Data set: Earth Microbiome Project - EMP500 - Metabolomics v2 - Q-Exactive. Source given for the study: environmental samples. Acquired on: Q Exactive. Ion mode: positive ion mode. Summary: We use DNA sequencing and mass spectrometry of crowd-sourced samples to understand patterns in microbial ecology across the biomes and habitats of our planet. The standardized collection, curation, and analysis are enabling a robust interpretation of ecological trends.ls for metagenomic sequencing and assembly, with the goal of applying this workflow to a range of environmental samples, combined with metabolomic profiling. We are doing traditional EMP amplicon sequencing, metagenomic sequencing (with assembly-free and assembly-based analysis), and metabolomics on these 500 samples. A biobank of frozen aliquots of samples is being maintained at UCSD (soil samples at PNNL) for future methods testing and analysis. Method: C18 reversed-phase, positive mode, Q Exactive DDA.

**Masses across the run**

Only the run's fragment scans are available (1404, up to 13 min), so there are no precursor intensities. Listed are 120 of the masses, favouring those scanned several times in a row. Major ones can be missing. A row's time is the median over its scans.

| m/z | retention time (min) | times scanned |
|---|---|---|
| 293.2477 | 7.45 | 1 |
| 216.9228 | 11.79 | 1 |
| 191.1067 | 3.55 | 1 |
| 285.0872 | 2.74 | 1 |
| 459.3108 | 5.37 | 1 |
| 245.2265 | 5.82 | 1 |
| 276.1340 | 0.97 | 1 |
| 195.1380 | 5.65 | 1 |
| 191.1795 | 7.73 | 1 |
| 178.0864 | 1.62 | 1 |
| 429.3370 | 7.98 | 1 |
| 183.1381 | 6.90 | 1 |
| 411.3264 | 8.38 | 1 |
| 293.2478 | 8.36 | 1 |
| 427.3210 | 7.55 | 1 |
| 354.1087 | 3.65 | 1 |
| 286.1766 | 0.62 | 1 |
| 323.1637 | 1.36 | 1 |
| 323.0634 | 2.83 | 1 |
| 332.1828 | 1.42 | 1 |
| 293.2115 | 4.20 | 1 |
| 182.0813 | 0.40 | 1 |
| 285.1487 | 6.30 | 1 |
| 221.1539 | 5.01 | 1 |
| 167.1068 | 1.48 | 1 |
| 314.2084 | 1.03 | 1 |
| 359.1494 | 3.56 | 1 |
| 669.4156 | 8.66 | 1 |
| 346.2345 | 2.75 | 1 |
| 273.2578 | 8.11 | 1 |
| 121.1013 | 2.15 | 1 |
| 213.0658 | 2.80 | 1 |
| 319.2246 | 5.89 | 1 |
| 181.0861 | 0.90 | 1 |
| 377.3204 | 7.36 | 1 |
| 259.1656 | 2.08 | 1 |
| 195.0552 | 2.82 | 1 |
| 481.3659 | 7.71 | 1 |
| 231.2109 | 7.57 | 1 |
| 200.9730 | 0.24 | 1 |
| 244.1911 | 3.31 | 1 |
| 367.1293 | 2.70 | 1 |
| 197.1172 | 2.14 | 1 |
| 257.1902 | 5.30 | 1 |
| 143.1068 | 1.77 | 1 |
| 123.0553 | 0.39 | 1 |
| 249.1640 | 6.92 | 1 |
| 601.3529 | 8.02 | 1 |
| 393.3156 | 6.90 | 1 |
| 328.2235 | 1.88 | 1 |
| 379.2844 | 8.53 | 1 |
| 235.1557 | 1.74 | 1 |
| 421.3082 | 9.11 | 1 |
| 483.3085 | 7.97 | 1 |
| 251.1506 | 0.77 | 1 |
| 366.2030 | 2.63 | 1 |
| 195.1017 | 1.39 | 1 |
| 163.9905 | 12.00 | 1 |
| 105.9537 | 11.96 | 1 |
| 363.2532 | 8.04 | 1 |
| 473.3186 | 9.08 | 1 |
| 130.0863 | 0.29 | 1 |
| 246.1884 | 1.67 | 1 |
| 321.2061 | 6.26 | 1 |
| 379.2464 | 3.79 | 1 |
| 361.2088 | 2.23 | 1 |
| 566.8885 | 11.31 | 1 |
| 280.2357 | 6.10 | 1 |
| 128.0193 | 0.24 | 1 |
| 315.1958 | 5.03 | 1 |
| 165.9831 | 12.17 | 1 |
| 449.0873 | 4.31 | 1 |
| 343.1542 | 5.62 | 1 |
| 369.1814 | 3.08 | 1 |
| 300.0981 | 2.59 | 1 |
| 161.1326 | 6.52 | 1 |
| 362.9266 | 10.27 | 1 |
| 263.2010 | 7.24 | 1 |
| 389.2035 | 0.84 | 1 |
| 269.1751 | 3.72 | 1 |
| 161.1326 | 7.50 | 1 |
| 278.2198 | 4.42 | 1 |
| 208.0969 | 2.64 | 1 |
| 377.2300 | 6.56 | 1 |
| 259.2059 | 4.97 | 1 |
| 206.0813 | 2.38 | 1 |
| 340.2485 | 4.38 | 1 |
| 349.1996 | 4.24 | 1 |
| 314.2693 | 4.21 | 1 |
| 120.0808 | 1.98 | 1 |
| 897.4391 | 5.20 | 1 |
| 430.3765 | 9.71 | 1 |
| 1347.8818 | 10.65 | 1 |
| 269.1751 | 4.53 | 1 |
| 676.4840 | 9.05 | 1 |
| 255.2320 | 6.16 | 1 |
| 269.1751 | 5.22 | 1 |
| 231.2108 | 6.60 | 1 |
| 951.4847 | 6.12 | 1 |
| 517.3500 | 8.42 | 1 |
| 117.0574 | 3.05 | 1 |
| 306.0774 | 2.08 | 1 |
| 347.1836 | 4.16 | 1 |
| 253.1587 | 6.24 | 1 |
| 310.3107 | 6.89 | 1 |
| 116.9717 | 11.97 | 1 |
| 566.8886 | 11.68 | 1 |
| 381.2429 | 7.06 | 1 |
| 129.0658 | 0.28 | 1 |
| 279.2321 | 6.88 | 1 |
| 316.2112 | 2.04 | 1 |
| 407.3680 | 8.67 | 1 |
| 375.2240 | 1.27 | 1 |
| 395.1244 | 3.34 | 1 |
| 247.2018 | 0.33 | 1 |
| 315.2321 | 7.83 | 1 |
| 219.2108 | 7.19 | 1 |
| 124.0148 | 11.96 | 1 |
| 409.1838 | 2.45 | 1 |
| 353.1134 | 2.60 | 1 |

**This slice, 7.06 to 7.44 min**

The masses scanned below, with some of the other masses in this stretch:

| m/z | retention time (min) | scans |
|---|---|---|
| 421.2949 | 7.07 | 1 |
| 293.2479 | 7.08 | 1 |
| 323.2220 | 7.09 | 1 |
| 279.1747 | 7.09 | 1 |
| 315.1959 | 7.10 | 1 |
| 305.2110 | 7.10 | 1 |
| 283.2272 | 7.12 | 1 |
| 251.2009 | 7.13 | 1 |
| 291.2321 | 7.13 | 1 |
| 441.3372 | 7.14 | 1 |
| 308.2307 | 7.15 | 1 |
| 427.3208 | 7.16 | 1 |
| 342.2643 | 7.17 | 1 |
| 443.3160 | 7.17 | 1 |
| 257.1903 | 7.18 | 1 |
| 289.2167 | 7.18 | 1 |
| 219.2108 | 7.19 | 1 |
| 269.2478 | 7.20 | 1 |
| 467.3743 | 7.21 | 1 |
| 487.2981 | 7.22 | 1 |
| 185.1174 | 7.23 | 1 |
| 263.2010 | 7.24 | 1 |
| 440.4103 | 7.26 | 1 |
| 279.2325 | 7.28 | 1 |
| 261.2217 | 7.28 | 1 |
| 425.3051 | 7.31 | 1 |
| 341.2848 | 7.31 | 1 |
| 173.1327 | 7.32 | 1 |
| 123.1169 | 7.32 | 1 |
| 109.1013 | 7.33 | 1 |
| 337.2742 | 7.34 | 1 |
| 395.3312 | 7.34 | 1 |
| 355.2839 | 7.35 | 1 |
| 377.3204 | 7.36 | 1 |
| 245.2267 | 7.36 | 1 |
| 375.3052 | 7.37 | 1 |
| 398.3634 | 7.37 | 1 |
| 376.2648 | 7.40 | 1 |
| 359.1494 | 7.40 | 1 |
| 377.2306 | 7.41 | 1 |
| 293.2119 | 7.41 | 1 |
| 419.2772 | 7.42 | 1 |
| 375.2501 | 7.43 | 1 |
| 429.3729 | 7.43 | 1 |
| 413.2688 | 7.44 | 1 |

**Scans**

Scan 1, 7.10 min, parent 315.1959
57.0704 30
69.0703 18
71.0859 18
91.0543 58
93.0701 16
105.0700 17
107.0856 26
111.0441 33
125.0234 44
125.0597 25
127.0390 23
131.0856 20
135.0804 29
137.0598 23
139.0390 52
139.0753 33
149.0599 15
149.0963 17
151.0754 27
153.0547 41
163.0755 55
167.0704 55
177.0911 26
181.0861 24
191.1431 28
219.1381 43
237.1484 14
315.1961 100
Composition C20H27O3+; not identified further. Confidence 1.00.
Annotated peaks: 57.0704: C4H9+ | 69.0703: C5H9+ | 71.0859: C5H11+ | 91.0543: C7H7+ | 93.0701: C7H9+ | 105.0700: C8H9+ | 107.0856: C8H11+ | 111.0441: C6H7O2+ | 125.0234: C6H5O3+ | 125.0597: C7H9O2+ | 127.0390: C6H7O3+ | 131.0856: C10H11+ | 135.0804: C9H11O+ | 137.0598: C8H9O2+ | 139.0390: C7H7O3+ | 139.0753: C8H11O2+ | 149.0599: C9H9O2+ | 149.0963: C10H13O+ | 151.0754: C9H11O2+ | 153.0547: C8H9O3+ | 163.0755: C10H11O2+ | 167.0704: C9H11O3+ | 177.0911: C11H13O2+ | 181.0861: C10H13O3+ | 191.1431: C13H19O+ | 219.1381: C14H19O2+ | 237.1484: C14H21O3+ | 315.1961: C20H27O3+ precursor

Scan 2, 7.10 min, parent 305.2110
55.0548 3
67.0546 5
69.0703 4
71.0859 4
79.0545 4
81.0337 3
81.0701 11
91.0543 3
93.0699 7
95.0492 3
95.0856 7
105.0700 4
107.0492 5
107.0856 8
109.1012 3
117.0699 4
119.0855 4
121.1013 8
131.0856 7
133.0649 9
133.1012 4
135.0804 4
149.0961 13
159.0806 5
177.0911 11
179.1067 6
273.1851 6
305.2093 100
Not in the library, but it fragments like 5-(1,2,4a,5-tetramethyl-7-oxo-3,4,8,8a-tetrahydro-2H-naphthalen-1-yl)-3-methylpentanoic acid (CC1=CC(=O)CC2C1(C)CCC(C)C2(C)CCC(C)CC(=O)O) offset by -16.0313 = -CH4. 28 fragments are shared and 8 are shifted. Formula C19H28O3, [M+H]+. The formula is firmer than the structure.
Annotated peaks: 55.0548: C4H7+ | 67.0546: C5H7+ | 69.0703: C5H9+ | 79.0545: C6H7+ | 81.0337: C5H5O+ | 81.0701: C6H9+ | 91.0543: C7H7+ | 93.0699: C7H9+ | 95.0492: C6H7O+ | 95.0856: C7H11+ | 105.0700: C8H9+ | 107.0492: C7H7O+ | 107.0856: C8H11+ | 109.1012: C8H13+ | 117.0699: C9H9+ | 119.0855: C9H11+ | 131.0856: C10H11+ | 133.0649: C9H9O+ | 135.0804: C9H11O+ | 149.0961: C10H13O+ | 159.0806: C11H11O+ | 305.2093: C19H29O3+ precursor

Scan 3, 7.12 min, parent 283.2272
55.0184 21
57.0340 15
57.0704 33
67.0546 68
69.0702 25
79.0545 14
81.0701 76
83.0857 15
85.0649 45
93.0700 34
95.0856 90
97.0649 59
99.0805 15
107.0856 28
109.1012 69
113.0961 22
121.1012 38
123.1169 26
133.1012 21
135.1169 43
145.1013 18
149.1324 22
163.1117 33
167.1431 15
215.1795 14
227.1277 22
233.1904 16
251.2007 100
Composition C17H31O3+; not identified further. Confidence 0.99.
Annotated peaks: 55.0184: C3H3O+ | 57.0340: C3H5O+ | 57.0704: C4H9+ | 67.0546: C5H7+ | 69.0702: C5H9+ | 79.0545: C6H7+ | 81.0701: C6H9+ | 83.0857: C6H11+ | 85.0649: C5H9O+ | 93.0700: C7H9+ | 95.0856: C7H11+ | 97.0649: C6H9O+ | 99.0805: C6H11O+ | 107.0856: C8H11+ | 109.1012: C8H13+ | 113.0961: C7H13O+ | 123.1169: C9H15+ | 135.1169: C10H15+ | 145.1013: C11H13+ | 149.1324: C11H17+ | 167.1431: C11H19O+ | 215.1795: C16H23+ | 233.1904: C16H25O+ | 251.2007: C16H27O2+

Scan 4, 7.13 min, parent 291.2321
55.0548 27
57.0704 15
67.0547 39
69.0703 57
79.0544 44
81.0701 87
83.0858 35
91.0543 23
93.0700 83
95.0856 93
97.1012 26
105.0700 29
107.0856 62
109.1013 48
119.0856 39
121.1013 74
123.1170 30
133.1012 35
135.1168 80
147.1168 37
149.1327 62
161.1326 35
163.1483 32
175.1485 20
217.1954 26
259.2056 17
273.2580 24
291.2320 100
Level 3: related to FA 18:4 ethyl ester, with -CH2 (-14.0157 Da). 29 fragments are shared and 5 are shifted. Ion C19H31O2+, neutral C19H30O2. Likely change: one CH2 fewer (demethylated form or lower homolog). The scaffold is a hypothesis.
Annotated peaks: 55.0548: C4H7+ | 57.0704: C4H9+ | 67.0547: C5H7+ | 69.0703: C5H9+ | 79.0544: C6H7+ | 81.0701: C6H9+ | 83.0858: C6H11+ | 91.0543: C7H7+ | 93.0700: C7H9+ | 95.0856: C7H11+ | 97.1012: C7H13+ | 105.0700: C8H9+ | 107.0856: C8H11+ | 109.1013: C8H13+ | 119.0856: C9H11+ | 123.1170: C9H15+ | 135.1168: C10H15+ | 147.1168: C11H15+ | 149.1327: C11H17+ | 161.1326: C12H17+ | 163.1483: C12H19+ | 175.1485: C13H19+ | 217.1954: C16H25+ | 259.2056: C18H27O+ | 291.2320: C19H31O2+ precursor

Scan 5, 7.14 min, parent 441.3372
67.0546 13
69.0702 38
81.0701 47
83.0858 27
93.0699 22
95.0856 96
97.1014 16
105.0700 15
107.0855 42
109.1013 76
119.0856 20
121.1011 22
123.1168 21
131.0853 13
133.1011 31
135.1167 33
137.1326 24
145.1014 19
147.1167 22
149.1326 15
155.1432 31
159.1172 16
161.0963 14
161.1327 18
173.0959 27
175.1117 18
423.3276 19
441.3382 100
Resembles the [M+H]+ spectrum of Ergosterol peroxide (CC(C)C(C)C=CC(C)C1CCC2C1(C)CCC1C23C=CC2(CC(O)CCC12C)OO3, m/z 429.3363); the precursor differs by +C. (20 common, 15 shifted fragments) Likely C29H44O3, observed as [M+H]+. The scaffold is a hypothesis.
Annotated peaks: 67.0546: C5H7+ | 69.0702: C5H9+ | 81.0701: C6H9+ | 83.0858: C6H11+ | 93.0699: C7H9+ | 95.0856: C7H11+ | 97.1014: C7H13+ | 105.0700: C8H9+ | 107.0855: C8H11+ | 109.1013: C8H13+ | 119.0856: C9H11+ | 123.1168: C9H15+ | 131.0853: C10H11+ | 135.1167: C10H15+ | 137.1326: C10H17+ | 145.1014: C11H13+ | 147.1167: C11H15+ | 149.1326: C11H17+ | 159.1172: C12H15+ | 161.0963: C11H13O+ | 161.1327: C12H17+ | 173.0959: C12H13O+ | 175.1117: C12H15O+ | 441.3382: C29H45O3+ precursor

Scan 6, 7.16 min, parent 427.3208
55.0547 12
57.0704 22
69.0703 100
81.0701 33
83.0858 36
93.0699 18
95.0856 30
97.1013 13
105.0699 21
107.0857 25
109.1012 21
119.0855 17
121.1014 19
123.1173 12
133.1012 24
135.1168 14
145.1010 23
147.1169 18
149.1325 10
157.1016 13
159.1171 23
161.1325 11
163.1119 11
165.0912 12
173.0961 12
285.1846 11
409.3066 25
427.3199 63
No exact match. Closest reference: Ergosterol peroxide, CC(C)C(C)C=CC(C)C1CCC2C1(C)CCC1C23C=CC2(CC(O)CCC12C)OO3 ([M+H]+ 429.3363), shifted by -2.0157 (-H2). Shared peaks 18, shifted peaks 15. Ion C28H43O3+, neutral C28H42O3. Most simply two fewer hydrogens (one more ring or double bond), position undetermined. The formula is firmer than the structure.
Annotated peaks: 55.0547: C4H7+ | 57.0704: C4H9+ | 69.0703: C5H9+ | 81.0701: C6H9+ | 83.0858: C6H11+ | 93.0699: C7H9+ | 95.0856: C7H11+ | 97.1013: C7H13+ | 105.0699: C8H9+ | 107.0857: C8H11+ | 109.1012: C8H13+ | 119.0855: C9H11+ | 123.1173: C9H15+ | 135.1168: C10H15+ | 145.1010: C11H13+ | 147.1169: C11H15+ | 149.1325: C11H17+ | 157.1016: C12H13+ | 159.1171: C12H15+ | 161.1325: C12H17+ | 173.0961: C12H13O+ | 427.3199: C28H43O3+ precursor

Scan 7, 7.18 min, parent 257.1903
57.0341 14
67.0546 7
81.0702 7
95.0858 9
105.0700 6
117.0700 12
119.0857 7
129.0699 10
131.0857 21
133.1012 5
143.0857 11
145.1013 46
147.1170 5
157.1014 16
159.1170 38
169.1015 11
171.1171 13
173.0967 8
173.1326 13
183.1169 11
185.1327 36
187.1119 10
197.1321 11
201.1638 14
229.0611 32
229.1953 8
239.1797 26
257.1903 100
Composition C18H25O+; not identified further. Confidence 1.00.
Annotated peaks: 57.0341: C3H5O+ | 67.0546: C5H7+ | 81.0702: C6H9+ | 95.0858: C7H11+ | 105.0700: C8H9+ | 117.0700: C9H9+ | 119.0857: C9H11+ | 129.0699: C10H9+ | 131.0857: C10H11+ | 143.0857: C11H11+ | 145.1013: C11H13+ | 147.1170: C11H15+ | 157.1014: C12H13+ | 159.1170: C12H15+ | 169.1015: C13H13+ | 171.1171: C13H15+ | 173.0967: C12H13O+ | 173.1326: C13H17+ | 183.1169: C14H15+ | 185.1327: C14H17+ | 187.1119: C13H15O+ | 197.1321: C15H17+ | 201.1638: C15H21+ | 229.1953: C17H25+ | 239.1797: C18H23+ | 257.1903: C18H25O+ precursor

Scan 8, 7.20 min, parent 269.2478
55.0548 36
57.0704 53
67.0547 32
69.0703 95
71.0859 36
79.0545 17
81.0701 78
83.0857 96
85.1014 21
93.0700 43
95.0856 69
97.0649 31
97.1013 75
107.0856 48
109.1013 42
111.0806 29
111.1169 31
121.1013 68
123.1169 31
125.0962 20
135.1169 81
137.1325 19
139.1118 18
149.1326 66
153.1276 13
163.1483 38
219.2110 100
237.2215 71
Composition C17H33O2+; not identified further. Confidence 1.00. Class: Fatty Acyls.
Annotated peaks: 55.0548: C4H7+ | 57.0704: C4H9+ | 67.0547: C5H7+ | 69.0703: C5H9+ | 71.0859: C5H11+ | 79.0545: C6H7+ | 81.0701: C6H9+ | 83.0857: C6H11+ | 85.1014: C6H13+ | 93.0700: C7H9+ | 95.0856: C7H11+ | 97.0649: C6H9O+ | 97.1013: C7H13+ | 107.0856: C8H11+ | 109.1013: C8H13+ | 111.0806: C7H11O+ | 111.1169: C8H15+ | 123.1169: C9H15+ | 125.0962: C8H13O+ | 135.1169: C10H15+ | 137.1325: C10H17+ | 139.1118: C9H15O+ | 153.1276: C10H17O+ | 219.2110: C16H27+ | 237.2215: C16H29O+
Ranked candidates for C17H34O3 [M+H-H2O]+: methyl 7-hydroxyhexadecanoate, CCCCCCCCCC(O)CCCCCC(=O)OC, p=7% | methyl 10-hydroxyhexadecanoate, CCCCCCC(O)CCCCCCCCC(=O)OC, p=7% | methyl 8-hydroxyhexadecanoate, CCCCCCCCC(O)CCCCCCC(=O)OC, p=6% | methyl 6-hydroxyhexadecanoate, CCCCCCCCCCC(O)CCCCC(=O)OC, p=5% | methyl 9-hydroxyhexadecanoate, CCCCCCCC(O)CCCCCCCC(=O)OC, p=3% | other, p=72%

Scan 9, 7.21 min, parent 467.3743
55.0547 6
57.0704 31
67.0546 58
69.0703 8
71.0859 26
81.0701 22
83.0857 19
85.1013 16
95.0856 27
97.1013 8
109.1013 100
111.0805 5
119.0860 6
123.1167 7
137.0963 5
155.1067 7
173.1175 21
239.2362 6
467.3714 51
Ion formula probably C28H51O5+. Confidence 0.81.
Annotated peaks: 55.0547: C4H7+ | 57.0704: C4H9+ | 67.0546: C5H7+ | 69.0703: C5H9+ | 71.0859: C5H11+ | 81.0701: C6H9+ | 83.0857: C6H11+ | 85.1013: C6H13+ | 95.0856: C7H11+ | 97.1013: C7H13+ | 109.1013: C8H13+ | 111.0805: C7H11O+ | 119.0860: C9H11+ | 123.1167: C9H15+ | 137.0963: C9H13O+ | 155.1067: C9H15O2+ | 173.1175: C9H17O3+ | 239.2362: C16H31O+ | 467.3714: C28H51O5+ precursor

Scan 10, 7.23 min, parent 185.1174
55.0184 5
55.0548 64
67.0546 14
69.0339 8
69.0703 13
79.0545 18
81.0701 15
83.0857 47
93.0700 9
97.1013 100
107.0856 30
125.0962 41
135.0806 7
Composition C10H17O3+; not identified further. Confidence 1.00.
Annotated peaks: 55.0184: C3H3O+ | 55.0548: C4H7+ | 67.0546: C5H7+ | 69.0339: C4H5O+ | 69.0703: C5H9+ | 79.0545: C6H7+ | 81.0701: C6H9+ | 83.0857: C6H11+ | 93.0700: C7H9+ | 97.1013: C7H13+ | 107.0856: C8H11+ | 125.0962: C8H13O+ | 135.0806: C9H11O+

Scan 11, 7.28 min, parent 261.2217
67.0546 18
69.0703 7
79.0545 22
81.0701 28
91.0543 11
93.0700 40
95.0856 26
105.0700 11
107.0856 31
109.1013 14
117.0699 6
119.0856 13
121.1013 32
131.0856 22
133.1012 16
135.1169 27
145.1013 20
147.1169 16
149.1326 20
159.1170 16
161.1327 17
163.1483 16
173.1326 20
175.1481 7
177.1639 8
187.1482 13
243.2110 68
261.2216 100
A weak lead: FA 18:3, C18H30O2, [M+H-H2O]+. Confidence 0.54.
Annotated peaks: 67.0546: C5H7+ | 69.0703: C5H9+ | 79.0545: C6H7+ | 81.0701: C6H9+ | 91.0543: C7H7+ | 93.0700: C7H9+ | 95.0856: C7H11+ | 105.0700: C8H9+ | 107.0856: C8H11+ | 109.1013: C8H13+ | 117.0699: C9H9+ | 119.0856: C9H11+ | 131.0856: C10H11+ | 135.1169: C10H15+ | 145.1013: C11H13+ | 147.1169: C11H15+ | 149.1326: C11H17+ | 159.1170: C12H15+ | 161.1327: C12H17+ | 163.1483: C12H19+ | 173.1326: C13H17+ | 175.1481: C13H19+ | 177.1639: C13H21+ | 187.1482: C14H19+ | 243.2110: C18H27+ | 261.2216: C18H29O+ precursor

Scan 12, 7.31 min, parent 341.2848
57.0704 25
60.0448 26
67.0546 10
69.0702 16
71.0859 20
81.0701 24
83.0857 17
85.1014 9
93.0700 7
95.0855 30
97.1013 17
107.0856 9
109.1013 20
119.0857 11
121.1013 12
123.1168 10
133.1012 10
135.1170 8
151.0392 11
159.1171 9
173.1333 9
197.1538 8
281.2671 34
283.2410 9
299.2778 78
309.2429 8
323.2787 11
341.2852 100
Ion formula probably C24H37O+. This scan alone may not settle the call. Confidence 0.85.
Annotated peaks: 57.0704: C4H9+ | 67.0546: C5H7+ | 69.0702: C5H9+ | 71.0859: C5H11+ | 81.0701: C6H9+ | 83.0857: C6H11+ | 85.1014: C6H13+ | 93.0700: C7H9+ | 95.0855: C7H11+ | 97.1013: C7H13+ | 107.0856: C8H11+ | 109.1013: C8H13+ | 119.0857: C9H11+ | 123.1168: C9H15+ | 135.1170: C10H15+ | 159.1171: C12H15+ | 173.1333: C13H17+ | 341.2852: C24H37O+ precursor

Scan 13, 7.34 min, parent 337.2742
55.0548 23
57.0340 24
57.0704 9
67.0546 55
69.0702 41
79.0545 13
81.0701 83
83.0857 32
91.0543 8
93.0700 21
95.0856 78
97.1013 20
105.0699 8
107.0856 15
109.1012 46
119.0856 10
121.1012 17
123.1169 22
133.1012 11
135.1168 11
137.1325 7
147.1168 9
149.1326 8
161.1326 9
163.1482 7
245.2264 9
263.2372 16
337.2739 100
Probably MG 18:2, C21H38O4, as [M+H-H2O]+. Confidence 0.70.
Annotated peaks: 55.0548: C4H7+ | 57.0340: C3H5O+ | 57.0704: C4H9+ | 67.0546: C5H7+ | 69.0702: C5H9+ | 79.0545: C6H7+ | 81.0701: C6H9+ | 83.0857: C6H11+ | 91.0543: C7H7+ | 93.0700: C7H9+ | 95.0856: C7H11+ | 97.1013: C7H13+ | 105.0699: C8H9+ | 107.0856: C8H11+ | 109.1012: C8H13+ | 119.0856: C9H11+ | 123.1169: C9H15+ | 135.1168: C10H15+ | 137.1325: C10H17+ | 147.1168: C11H15+ | 149.1326: C11H17+ | 161.1326: C12H17+ | 163.1482: C12H19+ | 245.2264: C18H29+ | 263.2372: C18H31O+ | 337.2739: C21H37O3+ precursor

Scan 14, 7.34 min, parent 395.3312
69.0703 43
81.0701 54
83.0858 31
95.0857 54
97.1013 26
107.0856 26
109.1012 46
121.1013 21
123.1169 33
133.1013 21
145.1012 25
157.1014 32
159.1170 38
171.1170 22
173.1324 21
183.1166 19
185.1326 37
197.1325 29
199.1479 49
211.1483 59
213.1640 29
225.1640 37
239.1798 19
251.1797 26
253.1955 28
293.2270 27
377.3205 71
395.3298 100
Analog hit: Ergosterol | CC(C)C(C)C=CC(C)C1CCC2C3=CC=C4CC(O)CCC4(C)C3CCC21C | [M+H]+ | delta -2.0157 | -H2. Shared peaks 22, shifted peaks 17. So [M+H]+ of C28H42O. Likely change: two fewer hydrogens (one more ring or double bond). The link is tentative.
Annotated peaks: 69.0703: C5H9+ | 81.0701: C6H9+ | 83.0858: C6H11+ | 95.0857: C7H11+ | 107.0856: C8H11+ | 109.1012: C8H13+ | 123.1169: C9H15+ | 145.1012: C11H13+ | 157.1014: C12H13+ | 159.1170: C12H15+ | 171.1170: C13H15+ | 173.1324: C13H17+ | 183.1166: C14H15+ | 185.1326: C14H17+ | 197.1325: C15H17+ | 199.1479: C15H19+ | 211.1483: C16H19+ | 213.1640: C16H21+ | 225.1640: C17H21+ | 239.1798: C18H23+ | 251.1797: C19H23+ | 253.1955: C19H25+ | 293.2270: C22H29+ | 377.3205: C28H41+ | 395.3298: C28H43O+ precursor

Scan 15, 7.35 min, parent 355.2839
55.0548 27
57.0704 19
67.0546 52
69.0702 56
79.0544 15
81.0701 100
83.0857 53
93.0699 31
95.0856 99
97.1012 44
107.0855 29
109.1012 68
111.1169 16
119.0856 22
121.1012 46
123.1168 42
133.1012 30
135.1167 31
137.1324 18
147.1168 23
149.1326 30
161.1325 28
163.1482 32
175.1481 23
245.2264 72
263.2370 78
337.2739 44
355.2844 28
Likely formula C21H38O4 ([M+H]+, ion C21H39O4+). Confidence 0.97.
Annotated peaks: 55.0548: C4H7+ | 57.0704: C4H9+ | 67.0546: C5H7+ | 69.0702: C5H9+ | 79.0544: C6H7+ | 81.0701: C6H9+ | 83.0857: C6H11+ | 93.0699: C7H9+ | 95.0856: C7H11+ | 97.1012: C7H13+ | 107.0855: C8H11+ | 109.1012: C8H13+ | 111.1169: C8H15+ | 119.0856: C9H11+ | 123.1168: C9H15+ | 135.1167: C10H15+ | 137.1324: C10H17+ | 147.1168: C11H15+ | 149.1326: C11H17+ | 161.1325: C12H17+ | 163.1482: C12H19+ | 175.1481: C13H19+ | 245.2264: C18H29+ | 263.2370: C18H31O+ | 337.2739: C21H37O3+ | 355.2844: C21H39O4+ precursor

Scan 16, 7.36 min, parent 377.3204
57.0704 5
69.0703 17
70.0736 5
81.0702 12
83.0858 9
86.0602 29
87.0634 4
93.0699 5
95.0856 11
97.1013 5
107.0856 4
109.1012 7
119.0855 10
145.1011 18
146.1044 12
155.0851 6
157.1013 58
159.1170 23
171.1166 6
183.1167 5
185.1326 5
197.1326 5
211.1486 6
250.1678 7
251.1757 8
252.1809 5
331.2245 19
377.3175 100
Comes out with scan 14, and the two masses fit one molecule, C28H42O, as [M+H]+ there and [M+H-H2O]+ here. That would make the ion C28H41+.
Annotated peaks: 57.0704: C4H9+ | 69.0703: C5H9+ | 81.0702: C6H9+ | 83.0858: C6H11+ | 93.0699: C7H9+ | 95.0856: C7H11+ | 97.1013: C7H13+ | 107.0856: C8H11+ | 109.1012: C8H13+ | 119.0855: C9H11+ | 145.1011: C11H13+ | 155.0851: C12H11+ | 157.1013: C12H13+ | 159.1170: C12H15+ | 171.1166: C13H15+ | 183.1167: C14H15+ | 185.1326: C14H17+ | 197.1326: C15H17+ | 211.1486: C16H19+ | 377.3175: C28H41+ precursor

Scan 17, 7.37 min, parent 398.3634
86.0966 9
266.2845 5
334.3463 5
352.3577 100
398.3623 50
Likely formula C24H47NO3 ([M+H]+, ion C24H48NO3+). Confidence 0.93. Class: Carboxylic acids and derivatives.
Annotated peaks: 86.0966: C5H12N+ | 266.2845: C18H36N+ | 334.3463: C23H44N+ | 352.3577: C23H46NO+ | 398.3623: C24H48NO3+ precursor

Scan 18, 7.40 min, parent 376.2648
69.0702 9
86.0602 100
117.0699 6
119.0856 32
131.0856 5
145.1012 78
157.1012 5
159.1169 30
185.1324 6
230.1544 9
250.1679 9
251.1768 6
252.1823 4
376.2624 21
Ion formula probably C26H34NO+. Confidence 0.58.
Annotated peaks: 69.0702: C5H9+ | 86.0602: C4H8NO+ | 117.0699: C9H9+ | 119.0856: C9H11+ | 131.0856: C10H11+ | 145.1012: C11H13+ | 157.1012: C12H13+ | 159.1169: C12H15+ | 185.1324: C14H17+ | 230.1544: C15H20NO+ | 376.2624: C26H34NO+ precursor

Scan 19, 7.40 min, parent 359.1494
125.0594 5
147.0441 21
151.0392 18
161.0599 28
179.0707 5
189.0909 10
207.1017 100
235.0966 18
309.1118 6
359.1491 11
Tentatively COc1cc(C(=O)C(C)C(C)C(=O)c2ccc(O)c(OC)c2)ccc1O or a related isomer (C20H22O6, [M+H]+). Confidence 0.51.
Annotated peaks: 125.0594: C7H9O2+ | 147.0441: C9H7O2+ | 151.0392: C8H7O3+ | 161.0599: C10H9O2+ | 179.0707: C10H11O3+ | 189.0909: C12H13O2+ | 207.1017: C12H15O3+ | 235.0966: C13H15O4+ | 309.1118: C19H17O4+ | 359.1491: C20H23O6+ precursor
Ranked candidates for C20H22O6 [M+H]+: COc1cc(C(=O)C(C)C(C)C(=O)c2ccc(O)c(OC)c2)ccc1O, p=30% | COc1cc(C(=O)C2COC(c3ccc(O)c(OC)c3)C2C)ccc1O, p=3% | other, p=67%

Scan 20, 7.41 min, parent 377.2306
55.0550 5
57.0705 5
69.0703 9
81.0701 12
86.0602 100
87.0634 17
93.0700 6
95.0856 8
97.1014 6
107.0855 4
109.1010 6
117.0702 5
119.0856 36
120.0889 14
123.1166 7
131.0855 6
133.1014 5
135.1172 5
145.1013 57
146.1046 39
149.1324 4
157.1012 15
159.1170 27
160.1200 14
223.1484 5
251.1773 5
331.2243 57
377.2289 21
Likely formula C20H34O5 ([M+Na]+, ion C20H34NaO5+). Confidence 0.77.
Annotated peaks: 55.0550: C4H7+ | 57.0705: C4H9+ | 69.0703: C5H9+ | 81.0701: C6H9+ | 93.0700: C7H9+ | 95.0856: C7H11+ | 97.1014: C7H13+ | 107.0855: C8H11+ | 109.1010: C8H13+ | 117.0702: C9H9+ | 119.0856: C9H11+ | 123.1166: C9H15+ | 131.0855: C10H11+ | 135.1172: C10H15+ | 145.1013: C11H13+ | 149.1324: C11H17+ | 157.1012: C12H13+ | 159.1170: C12H15+ | 223.1484: C17H19+ | 331.2243: C19H32NaO3+ | 377.2289: C20H34NaO5+ precursor

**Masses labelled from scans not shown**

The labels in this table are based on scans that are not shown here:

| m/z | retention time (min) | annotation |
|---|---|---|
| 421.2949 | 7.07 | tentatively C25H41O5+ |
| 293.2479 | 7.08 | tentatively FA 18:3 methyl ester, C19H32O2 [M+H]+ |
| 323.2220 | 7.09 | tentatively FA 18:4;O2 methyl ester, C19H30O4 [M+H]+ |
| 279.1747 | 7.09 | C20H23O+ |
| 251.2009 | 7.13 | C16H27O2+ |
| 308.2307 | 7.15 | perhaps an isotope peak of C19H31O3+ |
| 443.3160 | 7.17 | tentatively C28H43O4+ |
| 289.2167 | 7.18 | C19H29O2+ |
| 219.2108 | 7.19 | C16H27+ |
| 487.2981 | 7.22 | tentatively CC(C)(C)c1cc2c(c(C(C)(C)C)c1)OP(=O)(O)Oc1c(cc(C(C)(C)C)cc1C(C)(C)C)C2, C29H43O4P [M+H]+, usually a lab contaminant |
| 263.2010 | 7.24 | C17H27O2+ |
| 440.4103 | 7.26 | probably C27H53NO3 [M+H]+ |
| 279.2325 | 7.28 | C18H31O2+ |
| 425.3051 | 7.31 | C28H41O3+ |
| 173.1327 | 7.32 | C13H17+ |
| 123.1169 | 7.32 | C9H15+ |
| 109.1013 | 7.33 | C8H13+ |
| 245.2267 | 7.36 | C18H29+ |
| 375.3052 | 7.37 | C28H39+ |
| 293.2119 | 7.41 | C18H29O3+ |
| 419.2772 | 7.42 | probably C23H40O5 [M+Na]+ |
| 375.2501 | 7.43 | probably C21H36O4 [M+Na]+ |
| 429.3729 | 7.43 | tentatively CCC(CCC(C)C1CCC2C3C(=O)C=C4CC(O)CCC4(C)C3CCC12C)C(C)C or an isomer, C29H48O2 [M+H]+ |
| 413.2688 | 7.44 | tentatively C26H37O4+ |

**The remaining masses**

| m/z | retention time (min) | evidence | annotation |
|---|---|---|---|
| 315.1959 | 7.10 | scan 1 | C20H27O3+ |
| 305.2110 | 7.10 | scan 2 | probably C19H28O3 [M+H]+ |
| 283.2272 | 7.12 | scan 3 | C17H31O3+ |
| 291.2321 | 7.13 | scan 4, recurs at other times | C19H31O2+ (perhaps background, or a peak's tail) |
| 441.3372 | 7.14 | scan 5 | probably C29H44O3 [M+H]+ |
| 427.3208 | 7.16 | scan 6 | probably C28H42O3 [M+H]+ |
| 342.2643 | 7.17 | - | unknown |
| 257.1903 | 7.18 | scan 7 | C18H25O+ |
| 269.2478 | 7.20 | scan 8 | C17H33O2+ |
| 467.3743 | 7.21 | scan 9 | tentatively C28H51O5+ |
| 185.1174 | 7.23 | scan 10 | C10H17O3+ |
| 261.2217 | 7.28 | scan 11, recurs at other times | tentatively FA 18:3, C18H30O2 [M+H-H2O]+ (perhaps background, or a peak's tail) |
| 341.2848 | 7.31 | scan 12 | tentatively C24H37O+ |
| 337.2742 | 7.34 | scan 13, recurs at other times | likely MG 18:2, C21H38O4 [M+H-H2O]+ (perhaps background, or a peak's tail) |
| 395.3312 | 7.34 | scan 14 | probably C28H42O [M+H]+ |
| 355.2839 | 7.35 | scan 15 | probably C21H38O4 [M+H]+ |
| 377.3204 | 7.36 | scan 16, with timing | probably [M+H-H2O]+ of the molecule that gives 395.3312 (C28H42O) |
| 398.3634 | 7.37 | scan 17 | probably C24H47NO3 [M+H]+ |
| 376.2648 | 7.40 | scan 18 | tentatively C26H34NO+ |
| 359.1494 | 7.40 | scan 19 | tentatively COc1cc(C(=O)C(C)C(C)C(=O)c2ccc(O)c(OC)c2)ccc1O or an isomer, C20H22O6 [M+H]+ |
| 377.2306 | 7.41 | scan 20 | probably C20H34O5 [M+Na]+ |

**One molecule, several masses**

- At 7.34 min, 2 masses probably come from one molecule, C28H42O: 395.3312 [M+H]+ and 377.3204 [M+H-H2O]+.